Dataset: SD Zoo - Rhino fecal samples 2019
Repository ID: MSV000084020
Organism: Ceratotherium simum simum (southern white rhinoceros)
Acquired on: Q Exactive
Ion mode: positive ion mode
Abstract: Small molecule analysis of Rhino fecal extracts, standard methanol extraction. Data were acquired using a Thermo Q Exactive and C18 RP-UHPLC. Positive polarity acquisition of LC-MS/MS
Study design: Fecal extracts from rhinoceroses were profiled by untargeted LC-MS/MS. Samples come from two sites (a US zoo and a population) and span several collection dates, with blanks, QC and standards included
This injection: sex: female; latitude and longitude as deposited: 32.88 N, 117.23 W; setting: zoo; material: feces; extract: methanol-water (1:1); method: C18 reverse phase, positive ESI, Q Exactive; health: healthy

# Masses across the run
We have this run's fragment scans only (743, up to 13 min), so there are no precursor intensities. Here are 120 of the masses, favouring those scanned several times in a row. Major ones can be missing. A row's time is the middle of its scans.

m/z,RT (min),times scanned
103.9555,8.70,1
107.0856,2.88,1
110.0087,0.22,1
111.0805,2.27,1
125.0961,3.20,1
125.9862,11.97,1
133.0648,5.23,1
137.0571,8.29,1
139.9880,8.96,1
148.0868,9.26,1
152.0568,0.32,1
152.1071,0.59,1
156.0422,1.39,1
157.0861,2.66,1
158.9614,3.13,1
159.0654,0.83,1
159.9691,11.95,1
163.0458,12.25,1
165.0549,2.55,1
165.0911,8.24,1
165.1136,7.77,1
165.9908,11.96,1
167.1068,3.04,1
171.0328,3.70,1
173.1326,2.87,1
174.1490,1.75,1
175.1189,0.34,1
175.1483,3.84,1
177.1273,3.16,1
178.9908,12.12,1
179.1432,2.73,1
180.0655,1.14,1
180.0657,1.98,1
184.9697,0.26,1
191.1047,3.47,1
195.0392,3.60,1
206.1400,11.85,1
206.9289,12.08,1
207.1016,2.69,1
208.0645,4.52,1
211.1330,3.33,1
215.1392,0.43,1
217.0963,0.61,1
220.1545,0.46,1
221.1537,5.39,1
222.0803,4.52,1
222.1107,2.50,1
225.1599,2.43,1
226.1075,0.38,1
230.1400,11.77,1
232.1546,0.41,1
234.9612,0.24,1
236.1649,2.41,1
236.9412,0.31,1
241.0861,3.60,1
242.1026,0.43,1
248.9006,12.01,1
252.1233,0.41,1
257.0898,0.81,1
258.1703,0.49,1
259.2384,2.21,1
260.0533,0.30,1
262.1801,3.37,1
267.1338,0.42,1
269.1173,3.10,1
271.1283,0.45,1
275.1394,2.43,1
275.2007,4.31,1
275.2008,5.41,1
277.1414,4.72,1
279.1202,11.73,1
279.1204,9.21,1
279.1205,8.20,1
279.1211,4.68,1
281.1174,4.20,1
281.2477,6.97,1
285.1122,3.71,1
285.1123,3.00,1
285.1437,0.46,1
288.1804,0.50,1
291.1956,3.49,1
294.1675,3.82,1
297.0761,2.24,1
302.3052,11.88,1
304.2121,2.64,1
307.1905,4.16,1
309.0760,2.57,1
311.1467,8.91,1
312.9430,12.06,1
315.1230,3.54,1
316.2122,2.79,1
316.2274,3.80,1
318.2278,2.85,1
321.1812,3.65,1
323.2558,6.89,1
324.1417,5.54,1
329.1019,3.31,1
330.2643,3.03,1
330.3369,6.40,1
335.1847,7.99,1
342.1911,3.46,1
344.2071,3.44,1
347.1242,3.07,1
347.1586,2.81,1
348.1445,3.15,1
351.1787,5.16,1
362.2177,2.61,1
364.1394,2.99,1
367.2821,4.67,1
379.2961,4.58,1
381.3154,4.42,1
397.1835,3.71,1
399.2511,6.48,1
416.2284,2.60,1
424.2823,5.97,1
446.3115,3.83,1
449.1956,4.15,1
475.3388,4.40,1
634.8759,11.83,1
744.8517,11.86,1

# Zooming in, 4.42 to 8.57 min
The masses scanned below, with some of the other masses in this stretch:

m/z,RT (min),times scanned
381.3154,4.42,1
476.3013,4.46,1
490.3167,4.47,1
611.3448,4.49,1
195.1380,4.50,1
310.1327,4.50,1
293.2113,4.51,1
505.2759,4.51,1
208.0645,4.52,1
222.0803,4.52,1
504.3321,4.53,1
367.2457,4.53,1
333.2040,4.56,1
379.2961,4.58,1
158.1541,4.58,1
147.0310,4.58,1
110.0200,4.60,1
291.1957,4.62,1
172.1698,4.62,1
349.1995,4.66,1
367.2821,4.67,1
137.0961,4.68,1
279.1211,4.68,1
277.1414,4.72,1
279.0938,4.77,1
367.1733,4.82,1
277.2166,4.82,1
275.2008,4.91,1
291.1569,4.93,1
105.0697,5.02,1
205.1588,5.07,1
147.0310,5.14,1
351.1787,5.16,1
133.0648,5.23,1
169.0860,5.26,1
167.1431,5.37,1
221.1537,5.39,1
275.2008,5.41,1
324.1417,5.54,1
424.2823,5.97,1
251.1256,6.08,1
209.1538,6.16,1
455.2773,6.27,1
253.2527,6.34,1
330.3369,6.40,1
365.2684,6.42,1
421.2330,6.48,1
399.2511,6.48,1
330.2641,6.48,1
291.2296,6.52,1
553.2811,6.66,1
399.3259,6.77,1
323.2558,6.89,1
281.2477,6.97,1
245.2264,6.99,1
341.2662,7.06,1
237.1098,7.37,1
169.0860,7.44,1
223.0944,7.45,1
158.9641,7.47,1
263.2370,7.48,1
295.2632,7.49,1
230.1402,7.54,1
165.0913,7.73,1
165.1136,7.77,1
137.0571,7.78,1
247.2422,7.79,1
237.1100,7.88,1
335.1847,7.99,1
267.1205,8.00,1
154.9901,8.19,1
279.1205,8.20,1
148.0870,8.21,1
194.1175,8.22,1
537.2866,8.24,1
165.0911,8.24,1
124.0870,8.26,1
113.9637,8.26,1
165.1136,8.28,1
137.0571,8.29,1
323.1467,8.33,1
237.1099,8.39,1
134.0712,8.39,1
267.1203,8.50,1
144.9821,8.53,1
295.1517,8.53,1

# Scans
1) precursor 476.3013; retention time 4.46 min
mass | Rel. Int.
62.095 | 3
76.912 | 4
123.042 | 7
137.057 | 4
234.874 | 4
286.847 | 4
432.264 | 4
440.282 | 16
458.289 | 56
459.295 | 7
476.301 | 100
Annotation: The ion is C27H42NO6+. A better scan would help confirm this. (p = 0.93).
Peak formulas, by exact mass:
- 458.289 C27H40NO5+ (H2O lost)
- 476.301 precursor
Ranked candidates for C27H43NO7 [M+H-H2O]+:
- Zygadenine, CC1CCC2N(C1)CC1C(C(O)C(O)C3(O)C1CC14OC5(O)C(O)CCC1(C)C5CCC34)C2(C)O 0.11
- something else 0.89

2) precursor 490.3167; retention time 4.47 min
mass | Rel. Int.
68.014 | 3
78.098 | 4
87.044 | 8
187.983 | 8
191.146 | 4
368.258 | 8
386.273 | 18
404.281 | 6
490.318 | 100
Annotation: Ion formula probably C28H44NO6+. A better scan would help confirm this.

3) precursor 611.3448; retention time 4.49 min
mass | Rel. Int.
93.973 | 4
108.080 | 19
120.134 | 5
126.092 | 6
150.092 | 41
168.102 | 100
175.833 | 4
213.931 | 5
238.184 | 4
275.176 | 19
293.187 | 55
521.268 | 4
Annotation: C33H47N4O7+; most likely C33H46N4O7 as [M+H]+. No structure assigned. (p = 0.79). Class: Tetrapyrroles and derivatives. A better scan would help confirm this.
Peak formulas, by exact mass:
- 108.080 C7H10N+
- 126.092 C7H12NO+
- 150.092 C9H12NO+
- 168.102 C9H14NO2+
- 275.176 C16H23N2O2+
- 293.187 C16H25N2O3+

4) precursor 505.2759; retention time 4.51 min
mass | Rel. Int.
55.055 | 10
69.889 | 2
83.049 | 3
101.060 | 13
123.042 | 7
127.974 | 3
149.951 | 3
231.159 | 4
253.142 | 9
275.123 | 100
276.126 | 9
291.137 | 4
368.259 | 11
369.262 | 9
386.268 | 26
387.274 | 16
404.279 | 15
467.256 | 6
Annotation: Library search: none. Formula: undetermined. Low-mass fragments fit 101.060 C5H9O2+, 55.055 C4H7+.

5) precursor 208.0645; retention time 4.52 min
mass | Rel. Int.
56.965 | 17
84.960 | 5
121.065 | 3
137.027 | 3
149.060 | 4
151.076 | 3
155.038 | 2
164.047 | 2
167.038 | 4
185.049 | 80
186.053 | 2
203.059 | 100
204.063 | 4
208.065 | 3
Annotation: Probably not a sample metabolite as such: calcium adduct ion, CaC9H14NO2+. (p = 0.76)

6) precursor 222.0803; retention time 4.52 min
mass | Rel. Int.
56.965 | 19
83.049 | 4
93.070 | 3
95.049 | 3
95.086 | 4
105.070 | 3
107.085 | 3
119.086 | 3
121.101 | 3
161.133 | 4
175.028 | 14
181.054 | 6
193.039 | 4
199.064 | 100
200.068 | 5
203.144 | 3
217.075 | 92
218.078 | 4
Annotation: Probably not a sample metabolite as such: calcium adduct ion, CaC10H16NO2+. (p = 0.53)

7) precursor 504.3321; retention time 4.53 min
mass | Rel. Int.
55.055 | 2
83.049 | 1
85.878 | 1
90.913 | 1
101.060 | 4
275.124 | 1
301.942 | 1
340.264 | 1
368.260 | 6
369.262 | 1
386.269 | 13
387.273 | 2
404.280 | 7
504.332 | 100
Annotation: C29H46NO6+; most likely C29H45NO6 as [M+H]+. No structure assigned. (p = 0.76).
Peak formulas, by exact mass:
- 55.055 C4H7+
- 83.049 C5H7O+
- 101.060 C5H9O2+
- 340.264 C23H34NO+
- 368.260 C24H34NO2+
- 386.269 C24H36NO3+
- 404.280 C24H38NO4+
- 504.332 precursor

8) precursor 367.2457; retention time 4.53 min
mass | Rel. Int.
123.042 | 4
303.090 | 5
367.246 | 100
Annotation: The ion is C19H36NaO5+. A better scan would help confirm this.

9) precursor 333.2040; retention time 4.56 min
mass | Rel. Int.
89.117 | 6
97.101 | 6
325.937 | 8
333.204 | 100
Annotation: The ion is C18H30NaO4+. This ion alone may not settle the call.

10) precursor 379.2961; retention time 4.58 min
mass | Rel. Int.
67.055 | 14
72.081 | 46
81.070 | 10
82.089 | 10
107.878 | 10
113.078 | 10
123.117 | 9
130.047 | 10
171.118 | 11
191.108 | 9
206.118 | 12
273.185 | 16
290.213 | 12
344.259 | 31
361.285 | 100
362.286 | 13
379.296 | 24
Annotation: C22H39N2O3+; most likely C22H38N2O3 as [M+H]+. No structure assigned. (p = 0.86).
Peak formulas, by exact mass:
- 67.055 C5H7+
- 72.081 C4H10N+
- 81.070 C6H9+
- 123.117 C9H15+
- 206.118 C12H16NO2+
- 344.259 C22H34NO2+ (H2O + NH3 lost)
- 361.285 C22H37N2O2+ (H2O lost)
- 379.296 precursor

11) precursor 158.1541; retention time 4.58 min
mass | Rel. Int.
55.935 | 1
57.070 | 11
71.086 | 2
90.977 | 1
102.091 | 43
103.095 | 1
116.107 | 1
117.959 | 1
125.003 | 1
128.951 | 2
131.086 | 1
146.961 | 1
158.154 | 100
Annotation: C9H20NO+; most likely C9H19NO as [M+H]+. No structure assigned. A better scan would help confirm this. (p = 0.83).
Peak formulas, by exact mass:
- 57.070 C4H9+
- 102.091 C5H12NO+ (C4H8 lost)
- 158.154 precursor
Ranked candidates for C9H19NO [M+H]+:
- 3-methyl-N-(2-methylpropyl)butanamide, CC(C)CNC(=O)CC(C)C 0.05
- N-(2-methylpropyl)pentanamide, CCCCC(=O)NCC(C)C 0.05
- N,N-dibutylformamide, CCCCN(C=O)CCCC 0.04
- something else 0.86

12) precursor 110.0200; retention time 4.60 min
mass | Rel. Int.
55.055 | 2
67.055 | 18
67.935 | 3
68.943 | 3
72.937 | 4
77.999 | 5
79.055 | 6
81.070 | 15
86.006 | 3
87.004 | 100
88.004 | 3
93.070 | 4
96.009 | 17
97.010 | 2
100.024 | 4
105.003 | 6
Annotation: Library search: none. Formula: undetermined.

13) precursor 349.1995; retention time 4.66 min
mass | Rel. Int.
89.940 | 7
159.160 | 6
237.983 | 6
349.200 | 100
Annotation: Ion formula probably C18H30NaO5+. A better scan would help confirm this.

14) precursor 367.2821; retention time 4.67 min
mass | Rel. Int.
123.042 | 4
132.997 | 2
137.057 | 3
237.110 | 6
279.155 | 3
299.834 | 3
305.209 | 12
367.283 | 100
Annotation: Ion formula probably C20H40NaO4+. A better scan would help confirm this. (p = 0.83).
Peak formulas, by exact mass:
- 123.042 C5H8NaO2+
- 137.057 C6H10NaO2+
- 367.283 precursor

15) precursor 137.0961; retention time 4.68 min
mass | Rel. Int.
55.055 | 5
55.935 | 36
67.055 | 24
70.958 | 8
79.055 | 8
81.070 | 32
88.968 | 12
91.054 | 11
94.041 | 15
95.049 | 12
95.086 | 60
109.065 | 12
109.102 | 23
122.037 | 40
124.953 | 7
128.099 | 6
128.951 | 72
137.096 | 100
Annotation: The ion is C9H13O+. (p = 1.00).
Peak formulas, by exact mass:
- 55.055 C4H7+ (C5H6O lost)
- 67.055 C5H7+ (C4H6O lost)
- 79.055 C6H7+ (C3H6O lost)
- 81.070 C6H9+ (C3H4O lost)
- 91.054 C7H7+ (C2H6O lost)
- 94.041 C6H6O+•
- 95.049 C6H7O+ (C3H6 lost)
- 95.086 C7H11+ (C2H2O lost)
- 109.065 C7H9O+ (C2H4 lost)
- 109.102 C8H13+ (CO lost)
- 137.096 precursor

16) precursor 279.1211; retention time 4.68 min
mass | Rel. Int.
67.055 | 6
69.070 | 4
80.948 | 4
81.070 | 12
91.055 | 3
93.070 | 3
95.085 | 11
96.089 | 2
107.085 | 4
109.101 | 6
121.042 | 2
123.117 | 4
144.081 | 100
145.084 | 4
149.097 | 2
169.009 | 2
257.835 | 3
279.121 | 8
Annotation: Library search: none. Formula: undetermined. Low-mass fragments fit 144.081 C10H10N+, 109.101 C8H13+, 95.085 C7H11+, 81.070 C6H9+, 67.055 C5H7+.

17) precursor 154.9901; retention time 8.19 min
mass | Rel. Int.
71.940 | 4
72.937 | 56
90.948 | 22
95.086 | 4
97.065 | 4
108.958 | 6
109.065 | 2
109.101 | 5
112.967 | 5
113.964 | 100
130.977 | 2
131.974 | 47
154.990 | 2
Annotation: Reads as inorganic or metal-containing ion. (p = 0.80)

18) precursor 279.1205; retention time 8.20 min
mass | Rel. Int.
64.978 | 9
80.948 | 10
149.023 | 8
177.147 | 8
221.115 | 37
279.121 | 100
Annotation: Ion formula probably C13H20NaO5+. A better scan would help confirm this. (p = 0.73).
Peak formulas, by exact mass:
- 149.023 C8H5O3+
- 221.115 C11H18NaO3+ (C2H2O2 lost)
- 279.121 precursor

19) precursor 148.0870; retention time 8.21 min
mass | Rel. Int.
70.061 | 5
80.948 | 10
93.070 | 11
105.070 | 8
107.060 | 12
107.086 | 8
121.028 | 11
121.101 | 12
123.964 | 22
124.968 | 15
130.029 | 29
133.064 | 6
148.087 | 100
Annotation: Ion formula probably C8H10N3+. A better scan would help confirm this.

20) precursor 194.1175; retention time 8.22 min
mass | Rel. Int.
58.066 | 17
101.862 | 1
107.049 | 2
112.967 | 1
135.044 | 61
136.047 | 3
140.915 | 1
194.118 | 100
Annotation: [M]+ of C11H16NO2; best candidate, uncertain: (4-carboxyphenyl)methyl-trimethylazanium, C[N+](C)(C)Cc1ccc(C(=O)O)cc1. (p = 0.57).
Peak formulas, by exact mass:
- 58.066 C3H8N+
- 135.044 C8H7O2+ (C3H9N lost)
- 194.118 precursor
Ranked candidates for C11H16NO2 [M]+:
- (4-carboxyphenyl)methyl-trimethylazanium, C[N+](C)(C)Cc1ccc(C(=O)O)cc1 0.57
- (3-carboxyphenyl)methyl-trimethylazanium, C[N+](C)(C)Cc1cccc(C(=O)O)c1 0.06
- something else 0.37

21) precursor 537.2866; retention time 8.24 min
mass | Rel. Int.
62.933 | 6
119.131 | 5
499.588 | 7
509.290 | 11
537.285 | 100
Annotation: Ion formula probably C33H37N4O3+. A better scan would help confirm this.

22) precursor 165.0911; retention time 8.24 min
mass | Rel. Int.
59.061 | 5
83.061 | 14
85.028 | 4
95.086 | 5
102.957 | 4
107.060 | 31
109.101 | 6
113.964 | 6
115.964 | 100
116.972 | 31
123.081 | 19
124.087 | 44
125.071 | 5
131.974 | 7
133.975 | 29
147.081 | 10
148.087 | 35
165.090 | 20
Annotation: C10H13O2+; most likely C10H12O2 as [M+H]+. No structure assigned. Some main peaks are unassigned, so the spectrum may be mixed.

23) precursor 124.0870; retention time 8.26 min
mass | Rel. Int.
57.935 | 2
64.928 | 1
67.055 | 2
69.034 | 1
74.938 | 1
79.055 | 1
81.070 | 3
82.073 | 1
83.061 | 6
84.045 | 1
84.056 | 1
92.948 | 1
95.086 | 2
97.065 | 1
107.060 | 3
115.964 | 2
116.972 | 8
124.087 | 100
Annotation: The ion is C6H10N3+.

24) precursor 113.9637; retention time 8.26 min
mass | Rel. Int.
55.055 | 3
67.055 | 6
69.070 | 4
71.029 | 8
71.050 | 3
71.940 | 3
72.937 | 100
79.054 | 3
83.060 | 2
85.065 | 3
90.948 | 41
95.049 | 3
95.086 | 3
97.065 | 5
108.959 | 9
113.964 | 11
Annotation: Probably not a sample metabolite as such: iron adduct ion, FeC2H4NO+. (p = 0.97)

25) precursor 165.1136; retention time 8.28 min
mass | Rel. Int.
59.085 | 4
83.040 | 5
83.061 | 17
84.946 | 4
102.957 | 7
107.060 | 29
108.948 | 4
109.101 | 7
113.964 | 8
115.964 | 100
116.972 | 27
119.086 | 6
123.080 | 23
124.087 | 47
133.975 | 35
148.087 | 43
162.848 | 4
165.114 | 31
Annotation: Ion formula probably C8H13N4+.

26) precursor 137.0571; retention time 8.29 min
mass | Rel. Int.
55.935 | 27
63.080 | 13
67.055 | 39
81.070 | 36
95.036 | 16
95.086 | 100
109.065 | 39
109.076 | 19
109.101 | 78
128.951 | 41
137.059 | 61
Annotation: Ion formula probably C6H10NaO2+. Possibly formed in the source.

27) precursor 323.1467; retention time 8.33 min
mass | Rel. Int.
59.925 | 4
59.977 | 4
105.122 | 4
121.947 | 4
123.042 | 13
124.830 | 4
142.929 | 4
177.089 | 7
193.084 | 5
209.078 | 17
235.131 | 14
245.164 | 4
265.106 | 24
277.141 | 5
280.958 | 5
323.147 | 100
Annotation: C15H24NaO6+; most likely C15H24O6 as [M+Na]+. No structure assigned. (p = 0.93).
Peak formulas, by exact mass:
- 123.042 C5H8NaO2+
- 177.089 C9H14NaO2+
- 193.084 C9H14NaO3+
- 209.078 C9H14NaO4+
- 235.131 C12H20NaO3+ (C3H4O3 lost)
- 277.141 C14H22NaO4+ (CH2O2 lost)
- 323.147 precursor
Ranked candidates for C15H24O6 [M+Na]+:
- C=CCOC1C(C2COC(C)(C)O2)OC2OC(C)(C)OC21 0.06
- C=CCC1(O)C(C2COC(C)(C)O2)OC2OC(C)(C)OC21 0.06
- C=CC1(O)C2OC(C)(C)OC2OC1(C)C1COC(C)(C)O1 0.03
- something else 0.85

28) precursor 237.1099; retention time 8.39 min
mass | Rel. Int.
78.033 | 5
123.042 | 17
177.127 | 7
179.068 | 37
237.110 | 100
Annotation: Ion formula probably C11H18NaO4+. (p = 0.88).
Peak formulas, by exact mass:
- 123.042 C5H8NaO2+
- 179.068 C8H12NaO3+ (C3H6O lost)
- 237.110 precursor

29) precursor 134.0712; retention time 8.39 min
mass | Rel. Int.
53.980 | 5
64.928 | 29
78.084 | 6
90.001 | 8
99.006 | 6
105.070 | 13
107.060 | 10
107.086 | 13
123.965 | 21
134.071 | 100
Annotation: The ion is C7H8N3+. A better scan would help confirm this.

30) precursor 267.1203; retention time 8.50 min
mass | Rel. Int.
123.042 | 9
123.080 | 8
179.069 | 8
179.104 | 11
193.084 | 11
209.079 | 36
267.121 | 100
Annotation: C12H20NaO5+; most likely C12H20O5 as [M+Na]+. No structure assigned. (p = 0.82).
Peak formulas, by exact mass:
- 123.042 C5H8NaO2+
- 123.080 C8H11O+
- 179.069 C8H12NaO3+ (C4H8O2 lost)
- 179.104 C9H16NaO2+ (C3H4O3 lost)
- 193.084 C9H14NaO3+ (C3H6O2 lost)
- 209.079 C9H14NaO4+ (C3H6O lost)
- 267.121 precursor

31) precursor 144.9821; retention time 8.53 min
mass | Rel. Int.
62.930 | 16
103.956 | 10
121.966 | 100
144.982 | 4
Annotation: Reads as inorganic or metal-containing ion. (p = 0.80)

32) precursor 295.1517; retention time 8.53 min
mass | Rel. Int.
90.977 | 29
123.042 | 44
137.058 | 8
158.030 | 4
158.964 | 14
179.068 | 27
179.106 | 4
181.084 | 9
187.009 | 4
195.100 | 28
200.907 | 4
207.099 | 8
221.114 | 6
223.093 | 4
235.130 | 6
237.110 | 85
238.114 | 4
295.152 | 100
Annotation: Ion formula probably C14H24NaO5+. (p = 0.58).
Peak formulas, by exact mass:
- 123.042 C5H8NaO2+
- 137.058 C6H10NaO2+
- 179.068 C8H12NaO3+
- 181.084 C8H14NaO3+
- 195.100 C9H16NaO3+
- 207.099 C10H16NaO3+ (C4H8O2 lost)
- 221.114 C11H18NaO3+ (C3H6O2 lost)
- 235.130 C12H20NaO3+ (C2H4O2 lost)
- 237.110 C11H18NaO4+ (C3H6O lost)
- 295.152 precursor

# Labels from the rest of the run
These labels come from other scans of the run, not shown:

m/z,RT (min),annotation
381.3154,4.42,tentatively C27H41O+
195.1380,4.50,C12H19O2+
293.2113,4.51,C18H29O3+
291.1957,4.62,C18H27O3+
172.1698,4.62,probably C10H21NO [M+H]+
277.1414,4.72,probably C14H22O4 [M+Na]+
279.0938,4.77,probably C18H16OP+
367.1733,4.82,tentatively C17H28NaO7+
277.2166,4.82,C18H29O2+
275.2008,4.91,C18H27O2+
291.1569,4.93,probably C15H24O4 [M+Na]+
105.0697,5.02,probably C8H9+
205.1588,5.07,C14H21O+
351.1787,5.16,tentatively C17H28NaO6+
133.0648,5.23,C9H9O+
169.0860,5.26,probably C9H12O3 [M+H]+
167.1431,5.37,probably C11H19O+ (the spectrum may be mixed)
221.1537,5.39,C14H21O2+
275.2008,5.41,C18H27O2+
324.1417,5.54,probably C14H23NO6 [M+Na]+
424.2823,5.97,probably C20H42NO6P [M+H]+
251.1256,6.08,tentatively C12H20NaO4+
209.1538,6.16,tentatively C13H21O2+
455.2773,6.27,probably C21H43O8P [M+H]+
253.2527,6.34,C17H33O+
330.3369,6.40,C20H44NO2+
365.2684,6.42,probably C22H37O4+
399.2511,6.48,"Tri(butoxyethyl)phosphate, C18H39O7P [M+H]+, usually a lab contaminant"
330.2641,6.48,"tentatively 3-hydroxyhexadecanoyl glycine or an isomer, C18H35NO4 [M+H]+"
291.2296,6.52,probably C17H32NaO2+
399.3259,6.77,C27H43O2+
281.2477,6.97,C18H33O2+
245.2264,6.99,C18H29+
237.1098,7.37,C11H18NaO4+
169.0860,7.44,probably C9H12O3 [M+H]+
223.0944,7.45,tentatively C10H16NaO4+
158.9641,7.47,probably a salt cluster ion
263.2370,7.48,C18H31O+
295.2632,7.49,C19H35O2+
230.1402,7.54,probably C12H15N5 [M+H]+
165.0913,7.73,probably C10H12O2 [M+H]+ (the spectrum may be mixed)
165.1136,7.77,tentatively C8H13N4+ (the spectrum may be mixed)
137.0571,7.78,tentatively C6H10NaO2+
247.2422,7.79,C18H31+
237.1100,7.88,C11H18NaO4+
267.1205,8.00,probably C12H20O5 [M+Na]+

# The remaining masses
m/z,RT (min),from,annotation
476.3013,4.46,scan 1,probably C27H42NO6+
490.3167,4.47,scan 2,tentatively C28H44NO6+
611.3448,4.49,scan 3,probably C33H46N4O7 [M+H]+
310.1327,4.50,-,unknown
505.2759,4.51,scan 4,unknown
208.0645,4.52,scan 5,probably a calcium adduct ion
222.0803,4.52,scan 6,probably a calcium adduct ion
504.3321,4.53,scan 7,probably C29H45NO6 [M+H]+
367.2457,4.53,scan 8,probably C19H36NaO5+
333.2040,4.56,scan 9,probably C18H30NaO4+
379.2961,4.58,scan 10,probably C22H38N2O3 [M+H]+
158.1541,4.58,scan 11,probably C9H19NO [M+H]+
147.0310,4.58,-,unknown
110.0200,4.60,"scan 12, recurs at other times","unknown (perhaps background, or a peak's tail)"
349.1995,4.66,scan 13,tentatively C18H30NaO5+
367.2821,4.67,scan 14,tentatively C20H40NaO4+
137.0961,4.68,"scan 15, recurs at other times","C9H13O+ (perhaps background, or a peak's tail)"
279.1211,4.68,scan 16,unknown
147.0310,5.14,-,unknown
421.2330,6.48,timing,"probably [M+Na]+ of the molecule that gives 399.2511 (Tri(butoxyethyl)phosphate), usually a lab contaminant"
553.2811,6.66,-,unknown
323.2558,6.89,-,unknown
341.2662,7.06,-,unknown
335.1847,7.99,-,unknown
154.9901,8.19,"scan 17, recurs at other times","probably an inorganic or metal-containing ion (perhaps background, or a peak's tail)"
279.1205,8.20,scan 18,tentatively C13H20NaO5+
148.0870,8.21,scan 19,tentatively C8H10N3+
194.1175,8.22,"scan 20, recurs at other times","tentatively (4-carboxyphenyl)methyl-trimethylazanium, C11H16NO2 [M]+, usually a lab contaminant (perhaps background, or a peak's tail)"
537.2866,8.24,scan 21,tentatively C33H37N4O3+
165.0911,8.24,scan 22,probably C10H12O2 [M+H]+ (the spectrum may be mixed)
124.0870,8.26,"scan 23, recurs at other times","probably C6H10N3+ (perhaps background, or a peak's tail)"
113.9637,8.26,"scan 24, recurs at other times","probably an iron adduct ion (perhaps background, or a peak's tail)"
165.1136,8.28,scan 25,tentatively C8H13N4+
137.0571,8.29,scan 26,tentatively C6H10NaO2+
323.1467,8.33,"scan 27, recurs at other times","probably C15H24O6 [M+Na]+ (perhaps background, or a peak's tail)"
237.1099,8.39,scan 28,tentatively C11H18NaO4+
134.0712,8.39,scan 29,probably C7H8N3+
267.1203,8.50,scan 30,probably C12H20O5 [M+Na]+
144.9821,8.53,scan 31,probably an inorganic or metal-containing ion
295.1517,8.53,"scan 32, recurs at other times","tentatively C14H24NaO5+ (perhaps background, or a peak's tail)"

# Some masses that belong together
- At 6.48 min, 2 masses probably come from one molecule, Tri(butoxyethyl)phosphate (C18H39O7P), usually a lab contaminant: 399.2511 [M+H]+ and 421.2330 [M+Na]+.